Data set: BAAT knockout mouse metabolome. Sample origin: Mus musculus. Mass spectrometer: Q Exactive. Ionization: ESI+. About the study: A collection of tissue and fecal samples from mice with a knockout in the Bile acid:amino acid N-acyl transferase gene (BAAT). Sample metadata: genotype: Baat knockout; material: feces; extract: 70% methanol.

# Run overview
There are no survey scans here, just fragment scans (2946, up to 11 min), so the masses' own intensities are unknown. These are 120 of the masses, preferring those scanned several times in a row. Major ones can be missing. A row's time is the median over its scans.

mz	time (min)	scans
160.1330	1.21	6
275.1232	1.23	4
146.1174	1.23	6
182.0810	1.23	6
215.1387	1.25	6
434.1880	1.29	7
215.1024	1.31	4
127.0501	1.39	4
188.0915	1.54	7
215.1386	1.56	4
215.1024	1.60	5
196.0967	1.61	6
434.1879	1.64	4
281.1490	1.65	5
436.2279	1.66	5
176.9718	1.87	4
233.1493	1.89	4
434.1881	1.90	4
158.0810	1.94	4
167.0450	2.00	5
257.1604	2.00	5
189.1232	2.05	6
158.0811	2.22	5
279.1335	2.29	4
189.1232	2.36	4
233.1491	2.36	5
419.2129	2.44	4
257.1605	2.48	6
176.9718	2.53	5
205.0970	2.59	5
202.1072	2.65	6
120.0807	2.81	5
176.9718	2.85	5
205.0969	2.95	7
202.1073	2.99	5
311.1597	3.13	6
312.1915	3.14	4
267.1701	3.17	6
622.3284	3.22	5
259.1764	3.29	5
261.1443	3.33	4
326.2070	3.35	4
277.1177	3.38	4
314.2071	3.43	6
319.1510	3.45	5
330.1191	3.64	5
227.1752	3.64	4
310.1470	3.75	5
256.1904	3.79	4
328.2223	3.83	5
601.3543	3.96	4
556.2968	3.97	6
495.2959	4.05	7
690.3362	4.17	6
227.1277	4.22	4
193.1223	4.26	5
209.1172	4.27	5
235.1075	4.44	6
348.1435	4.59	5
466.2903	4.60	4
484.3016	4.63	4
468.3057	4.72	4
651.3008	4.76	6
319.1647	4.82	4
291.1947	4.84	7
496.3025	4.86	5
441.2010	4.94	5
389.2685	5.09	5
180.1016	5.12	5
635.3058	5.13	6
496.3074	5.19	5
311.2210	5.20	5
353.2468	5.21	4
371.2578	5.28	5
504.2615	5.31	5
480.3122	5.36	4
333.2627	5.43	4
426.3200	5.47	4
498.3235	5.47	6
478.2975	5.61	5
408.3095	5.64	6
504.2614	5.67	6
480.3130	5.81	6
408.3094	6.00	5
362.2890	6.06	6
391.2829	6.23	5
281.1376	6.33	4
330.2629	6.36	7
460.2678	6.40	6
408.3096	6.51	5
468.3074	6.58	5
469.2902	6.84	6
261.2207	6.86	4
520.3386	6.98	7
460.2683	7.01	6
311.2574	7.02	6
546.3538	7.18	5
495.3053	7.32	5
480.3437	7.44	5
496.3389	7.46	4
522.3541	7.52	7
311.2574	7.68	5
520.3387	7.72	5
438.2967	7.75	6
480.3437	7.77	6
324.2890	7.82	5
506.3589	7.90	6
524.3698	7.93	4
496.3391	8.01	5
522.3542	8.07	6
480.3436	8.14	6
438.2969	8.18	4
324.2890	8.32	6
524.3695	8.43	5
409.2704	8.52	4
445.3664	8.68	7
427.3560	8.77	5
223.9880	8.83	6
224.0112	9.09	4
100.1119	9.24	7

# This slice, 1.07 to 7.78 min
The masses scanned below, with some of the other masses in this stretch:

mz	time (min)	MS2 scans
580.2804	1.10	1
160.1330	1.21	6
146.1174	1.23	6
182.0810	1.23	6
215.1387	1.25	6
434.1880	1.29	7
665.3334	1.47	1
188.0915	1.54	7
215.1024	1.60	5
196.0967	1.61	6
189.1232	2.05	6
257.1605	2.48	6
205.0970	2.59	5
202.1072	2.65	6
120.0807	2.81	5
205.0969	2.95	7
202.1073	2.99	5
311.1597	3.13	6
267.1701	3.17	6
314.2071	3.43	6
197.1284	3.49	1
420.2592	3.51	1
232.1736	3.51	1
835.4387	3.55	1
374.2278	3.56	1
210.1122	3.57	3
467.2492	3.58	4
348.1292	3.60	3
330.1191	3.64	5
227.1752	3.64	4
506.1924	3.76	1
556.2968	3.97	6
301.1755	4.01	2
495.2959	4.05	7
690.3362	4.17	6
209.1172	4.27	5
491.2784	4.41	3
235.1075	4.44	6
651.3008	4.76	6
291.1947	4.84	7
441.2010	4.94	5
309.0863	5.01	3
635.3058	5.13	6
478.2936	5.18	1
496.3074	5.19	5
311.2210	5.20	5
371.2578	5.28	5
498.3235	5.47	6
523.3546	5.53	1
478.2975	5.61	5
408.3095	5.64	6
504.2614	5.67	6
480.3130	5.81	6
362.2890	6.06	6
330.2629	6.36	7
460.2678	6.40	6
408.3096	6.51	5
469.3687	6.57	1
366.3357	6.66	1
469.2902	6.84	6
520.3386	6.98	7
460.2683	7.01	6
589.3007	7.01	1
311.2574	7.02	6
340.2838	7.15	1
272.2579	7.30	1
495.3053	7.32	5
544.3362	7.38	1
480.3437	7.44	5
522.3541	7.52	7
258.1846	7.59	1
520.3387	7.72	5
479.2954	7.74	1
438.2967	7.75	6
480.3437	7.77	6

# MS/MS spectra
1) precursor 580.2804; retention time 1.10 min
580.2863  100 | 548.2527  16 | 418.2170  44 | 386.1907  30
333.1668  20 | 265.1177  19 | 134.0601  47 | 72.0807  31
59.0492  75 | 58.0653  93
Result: Fragments with one fitting formula: 72.0807 C4H10N+, 59.0492 C3H7O+, 58.0653 C3H8N+.

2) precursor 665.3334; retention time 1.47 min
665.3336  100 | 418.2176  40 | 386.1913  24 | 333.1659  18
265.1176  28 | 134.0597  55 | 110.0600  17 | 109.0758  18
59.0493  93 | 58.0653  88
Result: Fragments with one fitting formula: 110.0600 C6H8NO+, 109.0758 C6H9N2+, 59.0493 C3H7O+, 58.0653 C3H8N+.

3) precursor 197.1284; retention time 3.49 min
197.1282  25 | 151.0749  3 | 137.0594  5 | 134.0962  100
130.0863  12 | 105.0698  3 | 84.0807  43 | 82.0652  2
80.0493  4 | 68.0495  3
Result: [M+H]+ of C10H16N2O2; best candidate, uncertain: alpha-Amino-1H-pyrrole-1-hexanoic acid, NC(CCCCn1cccc1)C(=O)O. Estimated probability 0.62. Likely class: Carboxylic acids and derivatives.
Fragment ions:
  m/z 80.0493 C5H6N+
  m/z 84.0807 C5H10N+
  m/z 130.0863 C6H12NO2+
  m/z 134.0962 C9H12N+
  m/z 137.0594 C8H9O2+
  m/z 197.1282 precursor
Possible structures for C10H16N2O2 [M+H]+ (probability):
  alpha-Amino-1H-pyrrole-1-hexanoic acid, NC(CCCCn1cccc1)C(=O)O: 62%
  Amyclenomycin, NC1C=CC(CCC(N)C(=O)O)C=C1: 3%
  not listed: 35%

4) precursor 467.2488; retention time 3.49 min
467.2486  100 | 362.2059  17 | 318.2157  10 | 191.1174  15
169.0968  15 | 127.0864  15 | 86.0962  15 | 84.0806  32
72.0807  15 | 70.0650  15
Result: Ion formula probably C22H35N4O7+. Estimated probability 0.66.
Fragment ions:
  m/z 70.0650 C4H8N+
  m/z 72.0807 C4H10N+
  m/z 84.0806 C5H10N+
  m/z 86.0962 C5H12N+
  m/z 127.0864 C6H11N2O+
  m/z 169.0968 C8H13N2O2+
  m/z 191.1174 C11H15N2O+
  m/z 362.2059 C19H28N3O4+
  m/z 467.2486 precursor
Possible structures for C22H34N4O7 [M+H]+ (probability):
  CC(=O)NC(CCCCN=c1ccn(CCCCC(NC(C)=O)C(=O)O)c(C)c1O)C(=O)O: 11%
  not listed: 89%

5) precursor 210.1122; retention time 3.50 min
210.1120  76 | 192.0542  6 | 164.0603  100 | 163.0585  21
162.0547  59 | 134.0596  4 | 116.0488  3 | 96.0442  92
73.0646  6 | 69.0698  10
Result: Ion formula probably C11H16NO3+. Estimated probability 0.76.
Fragment ions:
  m/z 69.0698 C5H9+
  m/z 73.0646 C4H9O+
  m/z 96.0442 C5H6NO+
  m/z 134.0596 C8H8NO+
  m/z 162.0547 C9H8NO2+
  m/z 210.1120 precursor
Possible structures for C11H15NO3 [M+H]+ (probability):
  2-(3-hydroxypyridin-1-ium-1-yl)-4-methylpentanoate, CC(C)CC(C(=O)[O-])[n+]1cccc(O)c1: 14%
  not listed: 86%

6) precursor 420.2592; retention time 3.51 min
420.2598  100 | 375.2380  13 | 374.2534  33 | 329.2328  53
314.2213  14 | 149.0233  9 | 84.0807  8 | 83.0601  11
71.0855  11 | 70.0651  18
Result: Ion formula probably C21H34N5O4+. Estimated probability 0.50.
Fragment ions:
  m/z 70.0651 C4H8N+
  m/z 71.0855 C5H11+
  m/z 83.0601 C4H7N2+
  m/z 84.0807 C5H10N+
  m/z 149.0233 C8H5O3+
  m/z 314.2213 C19H28N3O+
  m/z 329.2328 C19H29N4O+
  m/z 374.2534 C20H32N5O2+
  m/z 375.2380 C20H31N4O3+
  m/z 420.2598 precursor

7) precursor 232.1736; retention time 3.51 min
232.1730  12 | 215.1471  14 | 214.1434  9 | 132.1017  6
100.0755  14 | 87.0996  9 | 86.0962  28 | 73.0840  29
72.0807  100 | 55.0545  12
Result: Likely formula C11H22N2O3 ([M+H]+, ion C11H23N2O3+). What was isolated is the M+1 isotope of that ion. Estimated probability 0.92.

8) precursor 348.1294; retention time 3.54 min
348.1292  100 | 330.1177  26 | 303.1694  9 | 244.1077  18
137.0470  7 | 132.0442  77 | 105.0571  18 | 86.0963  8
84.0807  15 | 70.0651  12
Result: Ion formula probably C15H18N5O5+. This ion alone may not settle the call. Estimated probability 0.86.
Fragment ions:
  m/z 70.0651 C4H8N+
  m/z 84.0807 C5H10N+
  m/z 86.0963 C5H12N+
  m/z 105.0571 C7H7N+•
  m/z 132.0442 C8H6NO+
  m/z 244.1077 C13H14N3O2+
  m/z 348.1292 precursor

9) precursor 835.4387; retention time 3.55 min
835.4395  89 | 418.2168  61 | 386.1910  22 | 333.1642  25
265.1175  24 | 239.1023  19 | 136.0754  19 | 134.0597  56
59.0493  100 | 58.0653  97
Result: Fragments with one fitting formula: 136.0754 C8H10NO+, 59.0493 C3H7O+, 58.0653 C3H8N+. Possible markers: 136.0754 (tyrosine immonium).

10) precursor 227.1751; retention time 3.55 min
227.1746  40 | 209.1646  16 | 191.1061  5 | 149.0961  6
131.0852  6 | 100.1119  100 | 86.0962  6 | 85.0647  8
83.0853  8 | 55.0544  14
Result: Ion formula probably C12H23N2O2+. Estimated probability 0.86.
Fragment ions:
  m/z 55.0544 C4H7+
  m/z 83.0853 C6H11+
  m/z 85.0647 C5H9O+
  m/z 86.0962 C5H12N+
  m/z 100.1119 C6H14N+
  m/z 131.0852 C10H11+
  m/z 149.0961 C10H13O+
  m/z 209.1646 C12H21N2O+
  m/z 227.1746 precursor

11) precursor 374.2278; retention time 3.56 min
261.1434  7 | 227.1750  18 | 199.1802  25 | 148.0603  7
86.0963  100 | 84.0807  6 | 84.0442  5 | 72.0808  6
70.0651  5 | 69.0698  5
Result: Tentatively Ile-Ile-Glu, CCC(C)C(N)C(=O)NC(C(=O)NC(CCC(=O)O)C(=O)O)C(C)CC or a related isomer (C17H31N3O6, [M+H]+). Estimated probability 0.51.
Fragment ions:
  m/z 69.0698 C5H9+
  m/z 70.0651 C4H8N+
  m/z 72.0808 C4H10N+
  m/z 84.0442 C4H6NO+
  m/z 84.0807 C5H10N+
  m/z 86.0963 C5H12N+
  m/z 148.0603 C5H10NO4+
  m/z 199.1802 C11H23N2O+
  m/z 227.1750 C12H23N2O2+
  m/z 261.1434 C11H21N2O5+
Possible structures for C17H31N3O6 [M+H]+ (probability):
  Ile-Ile-Glu, CCC(C)C(N)C(=O)NC(C(=O)NC(CCC(=O)O)C(=O)O)C(C)CC: 17%
  Leu-Leu-Glu, CC(C)CC(N)C(=O)NC(CC(C)C)C(=O)NC(CCC(=O)O)C(=O)O: 10%
  Ile-Leu-Glu, CCC(C)C(N)C(=O)NC(CC(C)C)C(=O)NC(CCC(=O)O)C(=O)O: 7%
  Leu-Ile-Glu, CCC(C)C(NC(=O)C(N)CC(C)C)C(=O)NC(CCC(=O)O)C(=O)O: 5%
  not listed: 61%

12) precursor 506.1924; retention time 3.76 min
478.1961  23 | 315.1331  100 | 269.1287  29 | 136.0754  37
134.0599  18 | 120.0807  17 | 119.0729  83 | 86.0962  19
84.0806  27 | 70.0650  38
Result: Ion formula probably C27H28N3O7+. Estimated probability 0.76. Likely class: Carboxylic acids and derivatives.
Fragment ions:
  m/z 70.0650 C4H8N+
  m/z 84.0806 C5H10N+
  m/z 86.0962 C5H12N+
  m/z 119.0729 C8H9N+•
  m/z 120.0807 C8H10N+
  m/z 134.0599 C8H8NO+
  m/z 136.0754 C8H10NO+
  m/z 269.1287 C16H17N2O2+
  m/z 315.1331 C17H19N2O4+
  m/z 478.1961 C26H28N3O6+
Possible structures for C27H27N3O7 [M+H]+ (probability):
  NC1Cc2ccc(O)c(c2)Oc2ccc(cc2)CC(C(=O)O)NC(=O)C(Cc2ccc(O)cc2)NC1=O (in silico): 12%
  not listed: 88%

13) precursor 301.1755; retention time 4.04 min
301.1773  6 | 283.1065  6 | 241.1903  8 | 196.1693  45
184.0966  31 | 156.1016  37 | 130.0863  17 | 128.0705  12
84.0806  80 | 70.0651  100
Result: Likely formula C14H24N2O5 ([M+H]+, ion C14H25N2O5+). This scan alone may not settle the call. Estimated probability 0.89.
Fragment ions:
  m/z 70.0651 C4H8N+
  m/z 84.0806 C5H10N+
  m/z 128.0705 C6H10NO2+
  m/z 130.0863 C6H12NO2+
  m/z 156.1016 C8H14NO2+
  m/z 184.0966 C9H14NO3+
  m/z 196.1693 C12H22NO+
  m/z 301.1773 precursor
Possible structures for C14H24N2O5 [M+H]+ (probability):
  CC(O)CC(=O)N1CCCC1C(=O)NC(C(=O)O)C(C)C (in silico): 12%
  not listed: 88%

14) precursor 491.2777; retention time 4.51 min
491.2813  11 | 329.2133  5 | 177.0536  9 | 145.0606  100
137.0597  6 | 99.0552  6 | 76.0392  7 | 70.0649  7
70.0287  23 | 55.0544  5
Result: Fragments with one fitting formula: 145.0606 C5H9N2O3+, 137.0597 C8H9O2+, 99.0552 C4H7N2O+, 76.0392 C2H6NO2+, 70.0649 C4H8N+, 70.0287 C3H4NO+, 55.0544 C4H7+. Tentative formulas, best first: C23H43N2O7S+, score 0.14.

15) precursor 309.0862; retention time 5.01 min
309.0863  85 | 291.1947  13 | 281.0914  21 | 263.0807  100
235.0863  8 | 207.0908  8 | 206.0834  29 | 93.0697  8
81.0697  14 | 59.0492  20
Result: Composition C17H13N2O4+; not identified further. Estimated probability 1.00. Likely class: Harmala alkaloids.
Fragment ions:
  m/z 206.0834 C14H10N2+•
  m/z 207.0908 C14H11N2+
  m/z 235.0863 C15H11N2O+
  m/z 263.0807 C16H11N2O2+
  m/z 281.0914 C16H13N2O3+
  m/z 309.0863 precursor

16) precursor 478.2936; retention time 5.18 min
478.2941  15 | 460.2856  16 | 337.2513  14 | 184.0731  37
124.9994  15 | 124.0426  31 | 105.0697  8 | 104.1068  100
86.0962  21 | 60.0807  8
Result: Fragments are those of a lysophosphatidylcholine. Mass fits LPC 15:2, C23H44NO7P, as [M+H]+. The chain is known only by its carbons and double bonds.
Fragment ions:
  m/z 60.0807 C3H10N+
  m/z 86.0962 C5H12N+
  m/z 104.1068 C5H14NO+
  m/z 105.0697 C8H9+
  m/z 124.9994 C2H6O4P+
  m/z 184.0731 C5H15NO4P+
  m/z 478.2941 precursor

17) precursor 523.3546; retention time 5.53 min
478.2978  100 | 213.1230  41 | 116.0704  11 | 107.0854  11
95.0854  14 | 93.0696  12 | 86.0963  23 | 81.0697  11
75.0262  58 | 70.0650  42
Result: Composition C29H51N2O4S+; not identified further. This ion alone may not settle the call. Estimated probability 0.92.
Fragment ions:
  m/z 70.0650 C4H8N+
  m/z 75.0262 C3H7S+
  m/z 81.0697 C6H9+
  m/z 86.0963 C5H12N+
  m/z 93.0696 C7H9+
  m/z 95.0854 C7H11+
  m/z 107.0854 C8H11+
  m/z 116.0704 C5H10NO2+
  m/z 213.1230 C10H17N2O3+
  m/z 478.2978 C27H44NO4S+

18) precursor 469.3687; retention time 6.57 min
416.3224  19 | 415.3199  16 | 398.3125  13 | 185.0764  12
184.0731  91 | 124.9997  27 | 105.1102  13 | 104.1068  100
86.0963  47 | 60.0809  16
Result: Fragments with one fitting formula: 104.1068 C5H14NO+, 86.0963 C5H12N+, 60.0809 C3H10N+. Possible markers: 104.1068 (choline).

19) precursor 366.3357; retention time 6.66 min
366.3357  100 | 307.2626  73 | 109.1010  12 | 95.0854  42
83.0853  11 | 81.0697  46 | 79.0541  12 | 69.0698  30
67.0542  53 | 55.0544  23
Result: Composition C23H44NO2+; not identified further. Estimated probability 1.00.
Fragment ions:
  m/z 55.0544 C4H7+
  m/z 67.0542 C5H7+
  m/z 69.0698 C5H9+
  m/z 79.0541 C6H7+
  m/z 81.0697 C6H9+
  m/z 83.0853 C6H11+
  m/z 95.0854 C7H11+
  m/z 109.1010 C8H13+
  m/z 307.2626 C20H35O2+
  m/z 366.3357 precursor

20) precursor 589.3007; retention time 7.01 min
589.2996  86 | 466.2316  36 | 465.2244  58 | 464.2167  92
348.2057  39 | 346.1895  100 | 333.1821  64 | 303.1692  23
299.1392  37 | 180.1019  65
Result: Likely formula C33H40N4O6 ([M+H]+, ion C33H41N4O6+). Estimated probability 0.97. Likely class: Tetrapyrroles and derivatives.
Fragment ions:
  m/z 180.1019 C10H14NO2+
  m/z 299.1392 C17H19N2O3+
  m/z 303.1692 C17H23N2O3+
  m/z 333.1821 C21H23N3O+•
  m/z 346.1895 C22H24N3O+
  m/z 348.2057 C22H26N3O+
  m/z 464.2167 C26H30N3O5+
  m/z 465.2244 C26H31N3O5+•
  m/z 466.2316 C26H32N3O5+
  m/z 589.2996 precursor
Possible structures for C33H40N4O6 [M+H]+ (probability):
  CC=C1C(=Cc2[nH]c(C=C3N=C(CC4NC(=O)C(CC)=C4C)C(C)=C3CCC(=O)O)c(CCC(=O)O)c2C)NC(=O)C1C (in silico): 14%
  not listed: 86%

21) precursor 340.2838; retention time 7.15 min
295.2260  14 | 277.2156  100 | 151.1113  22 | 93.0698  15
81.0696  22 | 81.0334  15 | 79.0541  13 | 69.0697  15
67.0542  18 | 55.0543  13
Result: Likely formula C20H34O3 ([M+NH4]+, ion C20H38NO3+). Estimated probability 0.88.
Fragment ions:
  m/z 55.0543 C4H7+
  m/z 67.0542 C5H7+
  m/z 69.0697 C5H9+
  m/z 79.0541 C6H7+
  m/z 81.0334 C5H5O+
  m/z 81.0696 C6H9+
  m/z 93.0698 C7H9+
  m/z 151.1113 C10H15O+
  m/z 277.2156 C18H29O2+
  m/z 295.2260 C18H31O3+

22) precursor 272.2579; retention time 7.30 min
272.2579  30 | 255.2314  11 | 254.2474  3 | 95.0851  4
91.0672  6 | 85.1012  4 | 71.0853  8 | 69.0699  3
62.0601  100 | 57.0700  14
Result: Lipid: NAE 14:0 (C16H33NO2, [M+H]+). Branching and the place of the chain on the backbone are not determined.
Fragment ions:
  m/z 57.0700 C4H9+
  m/z 62.0601 C2H8NO+
  m/z 71.0853 C5H11+
  m/z 255.2314 C16H31O2+
  m/z 272.2579 precursor

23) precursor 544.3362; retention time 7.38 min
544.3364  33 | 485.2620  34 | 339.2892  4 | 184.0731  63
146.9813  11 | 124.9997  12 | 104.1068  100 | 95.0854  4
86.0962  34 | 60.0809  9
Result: Lipid LPC 18:1 (C26H52NO7P, [M+Na]+); chains and positions are not fixed. This ion alone may not settle the call. Estimated probability 0.91.
Fragment ions:
  m/z 60.0809 C3H10N+
  m/z 86.0962 C5H12N+
  m/z 104.1068 C5H14NO+
  m/z 146.9813 C2H5NaO4P+
  m/z 485.2620 C23H43NaO7P+
  m/z 544.3364 precursor

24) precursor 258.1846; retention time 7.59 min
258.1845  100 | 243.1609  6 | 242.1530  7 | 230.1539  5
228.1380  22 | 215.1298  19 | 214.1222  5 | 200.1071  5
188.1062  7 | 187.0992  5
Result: Composition C17H24NO+; not identified further. Estimated probability 0.99.
Fragment ions:
  m/z 187.0992 C12H13NO+•
  m/z 188.1062 C12H14NO+
  m/z 200.1071 C13H14NO+
  m/z 214.1222 C14H16NO+
  m/z 215.1298 C14H17NO+•
  m/z 228.1380 C15H18NO+
  m/z 230.1539 C15H20NO+
  m/z 242.1530 C16H20NO+
  m/z 243.1609 C16H21NO+•
  m/z 258.1845 precursor

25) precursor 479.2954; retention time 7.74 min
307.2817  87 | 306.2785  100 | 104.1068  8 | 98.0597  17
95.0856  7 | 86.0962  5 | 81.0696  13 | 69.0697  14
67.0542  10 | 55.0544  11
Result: Fragments with one fitting formula: 104.1068 C5H14NO+, 98.0597 C5H8NO+, 95.0856 C7H11+, 86.0962 C5H12N+, 81.0696 C6H9+, 69.0697 C5H9+, 67.0542 C5H7+, 55.0544 C4H7+.

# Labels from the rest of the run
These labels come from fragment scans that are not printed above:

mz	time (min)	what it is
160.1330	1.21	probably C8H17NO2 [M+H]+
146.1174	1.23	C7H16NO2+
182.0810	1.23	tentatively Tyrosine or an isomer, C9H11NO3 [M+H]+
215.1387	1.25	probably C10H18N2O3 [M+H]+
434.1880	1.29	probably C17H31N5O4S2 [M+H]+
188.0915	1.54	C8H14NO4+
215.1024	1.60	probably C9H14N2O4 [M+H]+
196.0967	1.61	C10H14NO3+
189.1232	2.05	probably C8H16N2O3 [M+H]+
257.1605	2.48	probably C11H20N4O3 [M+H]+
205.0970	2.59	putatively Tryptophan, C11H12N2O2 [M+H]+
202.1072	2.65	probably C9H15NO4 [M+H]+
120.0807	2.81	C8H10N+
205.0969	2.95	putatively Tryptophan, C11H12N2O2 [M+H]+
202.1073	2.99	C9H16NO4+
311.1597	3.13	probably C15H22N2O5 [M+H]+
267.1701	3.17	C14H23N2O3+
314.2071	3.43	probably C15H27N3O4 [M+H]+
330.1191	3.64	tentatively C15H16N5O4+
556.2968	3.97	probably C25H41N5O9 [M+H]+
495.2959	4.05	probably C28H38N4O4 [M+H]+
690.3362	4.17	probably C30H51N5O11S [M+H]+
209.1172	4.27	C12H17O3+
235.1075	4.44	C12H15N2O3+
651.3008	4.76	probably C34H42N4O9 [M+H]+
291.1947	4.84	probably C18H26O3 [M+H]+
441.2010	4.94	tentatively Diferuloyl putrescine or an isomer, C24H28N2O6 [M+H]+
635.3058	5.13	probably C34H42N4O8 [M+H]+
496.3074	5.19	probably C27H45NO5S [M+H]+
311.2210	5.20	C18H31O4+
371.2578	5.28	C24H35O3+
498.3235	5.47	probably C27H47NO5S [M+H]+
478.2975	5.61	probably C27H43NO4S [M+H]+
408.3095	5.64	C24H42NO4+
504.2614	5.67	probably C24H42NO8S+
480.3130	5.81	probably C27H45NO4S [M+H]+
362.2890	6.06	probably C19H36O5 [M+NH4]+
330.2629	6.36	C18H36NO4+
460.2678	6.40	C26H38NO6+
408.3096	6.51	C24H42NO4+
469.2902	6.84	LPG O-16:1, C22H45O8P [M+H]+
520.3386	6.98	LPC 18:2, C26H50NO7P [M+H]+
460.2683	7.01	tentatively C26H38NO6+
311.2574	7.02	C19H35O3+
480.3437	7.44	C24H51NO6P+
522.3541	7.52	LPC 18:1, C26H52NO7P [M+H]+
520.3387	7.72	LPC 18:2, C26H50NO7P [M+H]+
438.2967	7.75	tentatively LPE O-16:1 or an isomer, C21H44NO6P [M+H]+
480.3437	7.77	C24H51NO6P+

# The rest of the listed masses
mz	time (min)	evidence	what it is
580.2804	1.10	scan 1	unlabelled
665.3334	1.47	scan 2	unlabelled
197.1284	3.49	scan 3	tentatively alpha-Amino-1H-pyrrole-1-hexanoic acid, C10H16N2O2 [M+H]+
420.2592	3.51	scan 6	tentatively C21H34N5O4+
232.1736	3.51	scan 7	perhaps an isotope peak of C11H23N2O3+
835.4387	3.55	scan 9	unlabelled
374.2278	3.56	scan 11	tentatively Ile-Ile-Glu or an isomer, C17H31N3O6 [M+H]+
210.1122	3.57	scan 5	tentatively C11H16NO3+
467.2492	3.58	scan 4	tentatively C22H35N4O7+
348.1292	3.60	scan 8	tentatively C15H18N5O5+
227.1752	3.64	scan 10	tentatively C12H23N2O2+
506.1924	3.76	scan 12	tentatively C27H28N3O7+
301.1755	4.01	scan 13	probably C14H24N2O5 [M+H]+
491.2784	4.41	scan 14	unlabelled
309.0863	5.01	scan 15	C17H13N2O4+
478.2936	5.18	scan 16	LPC 15:2, C23H44NO7P [M+H]+
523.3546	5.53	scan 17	probably C29H51N2O4S+
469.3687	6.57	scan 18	unlabelled
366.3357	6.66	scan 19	C23H44NO2+
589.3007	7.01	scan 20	probably C33H40N4O6 [M+H]+
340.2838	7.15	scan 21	probably C20H34O3 [M+NH4]+
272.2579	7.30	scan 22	NAE 14:0, C16H33NO2 [M+H]+
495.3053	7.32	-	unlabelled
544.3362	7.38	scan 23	likely LPC 18:1, C26H52NO7P [M+Na]+
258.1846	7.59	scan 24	C17H24NO+
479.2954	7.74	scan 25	unlabelled